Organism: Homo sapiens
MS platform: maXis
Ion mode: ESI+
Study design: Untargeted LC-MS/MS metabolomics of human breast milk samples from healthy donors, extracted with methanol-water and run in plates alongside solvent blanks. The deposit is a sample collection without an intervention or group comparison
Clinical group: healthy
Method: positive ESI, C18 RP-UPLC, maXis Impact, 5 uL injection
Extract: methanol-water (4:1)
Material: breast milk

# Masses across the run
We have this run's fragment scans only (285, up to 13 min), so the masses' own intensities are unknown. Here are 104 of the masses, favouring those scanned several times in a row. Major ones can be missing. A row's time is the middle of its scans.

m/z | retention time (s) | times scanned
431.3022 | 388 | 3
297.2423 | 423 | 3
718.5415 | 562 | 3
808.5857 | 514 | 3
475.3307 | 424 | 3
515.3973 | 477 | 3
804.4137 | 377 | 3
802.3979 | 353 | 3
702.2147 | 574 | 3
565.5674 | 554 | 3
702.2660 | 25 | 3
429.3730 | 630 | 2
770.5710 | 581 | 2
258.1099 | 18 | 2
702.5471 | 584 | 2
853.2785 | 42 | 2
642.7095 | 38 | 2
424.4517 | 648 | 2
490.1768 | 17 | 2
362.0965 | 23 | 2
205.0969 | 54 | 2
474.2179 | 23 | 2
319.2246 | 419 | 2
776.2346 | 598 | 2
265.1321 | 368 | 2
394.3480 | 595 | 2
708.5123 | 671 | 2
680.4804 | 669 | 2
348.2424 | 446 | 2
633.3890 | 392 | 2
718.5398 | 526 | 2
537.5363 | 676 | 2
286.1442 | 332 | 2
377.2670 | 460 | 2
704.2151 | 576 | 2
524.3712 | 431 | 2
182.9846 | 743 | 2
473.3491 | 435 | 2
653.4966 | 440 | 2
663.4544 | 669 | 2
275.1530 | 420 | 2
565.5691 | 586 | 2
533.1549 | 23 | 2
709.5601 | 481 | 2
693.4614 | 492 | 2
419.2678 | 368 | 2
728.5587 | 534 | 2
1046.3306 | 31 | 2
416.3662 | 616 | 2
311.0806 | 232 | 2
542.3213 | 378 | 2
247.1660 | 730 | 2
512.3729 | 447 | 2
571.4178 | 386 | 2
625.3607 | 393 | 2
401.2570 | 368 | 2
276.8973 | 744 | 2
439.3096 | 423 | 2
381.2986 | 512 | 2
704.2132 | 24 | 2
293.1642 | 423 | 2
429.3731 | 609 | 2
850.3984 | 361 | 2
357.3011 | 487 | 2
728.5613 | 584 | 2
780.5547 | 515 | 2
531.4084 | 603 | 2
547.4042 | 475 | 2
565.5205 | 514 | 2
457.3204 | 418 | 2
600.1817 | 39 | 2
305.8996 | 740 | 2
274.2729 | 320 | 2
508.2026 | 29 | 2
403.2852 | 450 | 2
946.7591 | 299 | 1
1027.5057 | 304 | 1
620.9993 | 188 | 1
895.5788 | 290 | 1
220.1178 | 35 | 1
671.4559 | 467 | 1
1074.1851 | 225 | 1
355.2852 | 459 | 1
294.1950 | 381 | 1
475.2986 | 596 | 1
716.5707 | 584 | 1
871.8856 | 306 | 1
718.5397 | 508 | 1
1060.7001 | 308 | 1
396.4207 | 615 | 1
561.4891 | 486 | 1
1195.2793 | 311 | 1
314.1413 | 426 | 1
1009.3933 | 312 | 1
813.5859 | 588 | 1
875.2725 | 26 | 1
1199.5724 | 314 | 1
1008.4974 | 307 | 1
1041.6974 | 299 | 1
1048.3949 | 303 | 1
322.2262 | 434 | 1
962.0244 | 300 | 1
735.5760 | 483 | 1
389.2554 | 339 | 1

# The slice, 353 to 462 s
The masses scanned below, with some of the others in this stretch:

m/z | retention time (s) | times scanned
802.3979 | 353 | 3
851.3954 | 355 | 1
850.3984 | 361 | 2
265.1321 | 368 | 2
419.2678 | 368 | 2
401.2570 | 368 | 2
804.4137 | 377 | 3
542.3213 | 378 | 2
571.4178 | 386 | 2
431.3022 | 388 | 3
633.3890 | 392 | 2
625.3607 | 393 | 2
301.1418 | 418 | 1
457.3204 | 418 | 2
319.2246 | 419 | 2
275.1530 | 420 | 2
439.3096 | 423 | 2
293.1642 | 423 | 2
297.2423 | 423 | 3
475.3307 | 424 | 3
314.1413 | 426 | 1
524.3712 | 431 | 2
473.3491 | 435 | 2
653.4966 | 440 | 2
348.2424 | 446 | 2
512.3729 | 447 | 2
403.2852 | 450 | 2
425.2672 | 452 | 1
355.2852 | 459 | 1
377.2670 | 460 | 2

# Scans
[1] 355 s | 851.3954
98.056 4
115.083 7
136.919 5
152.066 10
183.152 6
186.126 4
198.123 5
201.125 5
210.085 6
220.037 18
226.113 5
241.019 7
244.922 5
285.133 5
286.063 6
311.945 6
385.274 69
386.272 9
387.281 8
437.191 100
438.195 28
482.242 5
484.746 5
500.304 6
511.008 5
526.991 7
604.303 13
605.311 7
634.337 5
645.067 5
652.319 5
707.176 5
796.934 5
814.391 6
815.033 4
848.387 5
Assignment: Tentative composition C48H60NaO12+. This scan alone may not settle the call. Estimated probability 0.73.
Annotated peaks:
m/z 201.125 C12H18NaO+
m/z 241.019 C6H9O10+

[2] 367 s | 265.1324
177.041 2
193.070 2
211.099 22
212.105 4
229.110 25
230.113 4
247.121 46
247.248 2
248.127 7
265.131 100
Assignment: Tentative composition C17H17N2O+. This scan alone may not settle the call. Estimated probability 0.78.
Annotated peaks:
m/z 247.121 C17H15N2+ loss of H2O
m/z 265.131 C17H17N2O+ (precursor)

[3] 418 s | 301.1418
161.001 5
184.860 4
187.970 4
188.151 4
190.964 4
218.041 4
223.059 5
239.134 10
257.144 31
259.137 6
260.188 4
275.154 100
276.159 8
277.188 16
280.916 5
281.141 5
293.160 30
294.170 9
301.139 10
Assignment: Composition C16H22NaO4+; not identified further. This ion alone may not settle the call. Some main peaks are unassigned, so the spectrum may be mixed.

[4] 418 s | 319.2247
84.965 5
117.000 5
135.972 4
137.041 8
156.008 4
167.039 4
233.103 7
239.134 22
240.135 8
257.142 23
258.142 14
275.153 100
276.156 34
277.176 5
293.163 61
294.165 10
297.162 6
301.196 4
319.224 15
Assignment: Composition C18H32NaO3+; not identified further. This ion alone may not settle the call. Some main peaks are unassigned, so the spectrum may be mixed.

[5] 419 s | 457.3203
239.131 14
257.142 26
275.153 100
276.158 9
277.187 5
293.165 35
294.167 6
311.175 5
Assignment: Formula candidates: C24H46N2O4P+ 0.19. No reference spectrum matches.

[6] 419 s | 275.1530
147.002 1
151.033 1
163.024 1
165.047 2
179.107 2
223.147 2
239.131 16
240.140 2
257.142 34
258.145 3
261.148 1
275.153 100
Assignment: Mass differences fit H2O to 257.142, 2 H2O to 239.131. No confident formula. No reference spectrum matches.

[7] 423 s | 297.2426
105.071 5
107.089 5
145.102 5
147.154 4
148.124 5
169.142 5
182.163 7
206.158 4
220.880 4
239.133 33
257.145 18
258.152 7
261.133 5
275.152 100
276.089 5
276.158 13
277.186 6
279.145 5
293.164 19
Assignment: Composition C18H33O3+; not identified further. This scan alone may not settle the call. Some main peaks are unassigned, so the spectrum may be mixed.

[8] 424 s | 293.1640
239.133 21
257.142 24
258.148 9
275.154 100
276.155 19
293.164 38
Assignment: Mass differences fit H2O to 275.154, 2 H2O to 257.142, 3 H2O to 239.133. No confident formula. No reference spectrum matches.

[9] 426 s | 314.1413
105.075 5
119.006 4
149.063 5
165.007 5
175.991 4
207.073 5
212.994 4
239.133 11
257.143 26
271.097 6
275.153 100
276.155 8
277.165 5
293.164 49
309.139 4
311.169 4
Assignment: Tentative composition C18H20NO4+. This scan alone may not settle the call. Some main peaks are unassigned, so the spectrum may be mixed.

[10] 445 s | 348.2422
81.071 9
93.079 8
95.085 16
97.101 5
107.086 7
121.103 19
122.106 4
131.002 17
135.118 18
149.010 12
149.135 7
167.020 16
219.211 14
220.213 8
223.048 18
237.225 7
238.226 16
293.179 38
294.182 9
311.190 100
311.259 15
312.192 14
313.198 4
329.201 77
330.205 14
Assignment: Small ions: 135.118 C10H15+, 107.086 C8H11+, 97.101 C7H13+, 95.085 C7H11+, 81.071 C6H9+. No confident formula. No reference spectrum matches.

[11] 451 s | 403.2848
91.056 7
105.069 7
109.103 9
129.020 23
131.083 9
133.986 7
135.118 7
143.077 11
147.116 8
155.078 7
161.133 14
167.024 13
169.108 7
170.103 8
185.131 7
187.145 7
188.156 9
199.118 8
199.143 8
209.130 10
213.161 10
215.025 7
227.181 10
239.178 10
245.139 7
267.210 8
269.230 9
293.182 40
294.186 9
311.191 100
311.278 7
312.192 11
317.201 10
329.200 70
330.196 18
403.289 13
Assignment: Tentative composition C25H39O4+. This scan alone may not settle the call. Some main peaks are unassigned, so the spectrum may be mixed.

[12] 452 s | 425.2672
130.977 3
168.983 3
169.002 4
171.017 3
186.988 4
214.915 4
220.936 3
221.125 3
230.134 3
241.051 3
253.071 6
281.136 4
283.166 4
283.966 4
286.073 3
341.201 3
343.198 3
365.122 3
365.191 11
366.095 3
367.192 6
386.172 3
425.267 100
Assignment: Composition C25H38NaO4+; not identified further. This ion alone may not settle the call.

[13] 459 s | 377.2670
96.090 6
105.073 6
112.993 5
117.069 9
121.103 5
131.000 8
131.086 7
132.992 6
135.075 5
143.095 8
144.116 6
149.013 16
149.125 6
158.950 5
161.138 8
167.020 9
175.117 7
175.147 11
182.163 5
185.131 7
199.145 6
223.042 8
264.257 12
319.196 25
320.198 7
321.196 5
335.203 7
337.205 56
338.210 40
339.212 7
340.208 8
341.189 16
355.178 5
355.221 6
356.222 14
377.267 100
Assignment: Tentative composition C21H38NaO4+. This ion alone may not settle the call. Some main peaks are unassigned, so the spectrum may be mixed.

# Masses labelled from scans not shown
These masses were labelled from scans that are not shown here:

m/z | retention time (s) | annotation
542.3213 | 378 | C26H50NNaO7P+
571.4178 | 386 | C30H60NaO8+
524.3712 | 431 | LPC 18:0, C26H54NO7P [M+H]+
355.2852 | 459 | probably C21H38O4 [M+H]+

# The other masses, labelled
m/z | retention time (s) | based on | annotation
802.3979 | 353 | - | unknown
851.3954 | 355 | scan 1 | tentatively C48H60NaO12+
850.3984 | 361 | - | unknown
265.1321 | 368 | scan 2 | tentatively C17H17N2O+
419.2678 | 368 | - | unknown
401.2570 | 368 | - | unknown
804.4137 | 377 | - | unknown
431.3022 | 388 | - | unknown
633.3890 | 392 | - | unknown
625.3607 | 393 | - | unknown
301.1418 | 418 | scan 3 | probably C16H22NaO4+ (the spectrum may be mixed)
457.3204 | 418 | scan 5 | unknown
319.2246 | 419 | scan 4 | probably C18H32NaO3+ (the spectrum may be mixed)
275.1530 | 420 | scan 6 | unknown
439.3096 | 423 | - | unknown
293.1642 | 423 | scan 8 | unknown
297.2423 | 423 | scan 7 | probably C18H33O3+ (the spectrum may be mixed)
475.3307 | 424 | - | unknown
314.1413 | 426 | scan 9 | tentatively C18H20NO4+ (the spectrum may be mixed)
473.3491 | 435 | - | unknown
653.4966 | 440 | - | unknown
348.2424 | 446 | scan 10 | unknown
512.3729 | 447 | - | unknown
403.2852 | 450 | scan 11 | tentatively C25H39O4+ (the spectrum may be mixed)
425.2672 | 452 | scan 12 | probably C25H38NaO4+
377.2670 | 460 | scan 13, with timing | probably [M+Na]+ of the molecule that gives 355.2852 (C21H38O4)

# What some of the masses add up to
- At 459 s, 2 masses probably come from one molecule, C21H38O4: 355.2852 [M+H]+ and 377.2670 [M+Na]+.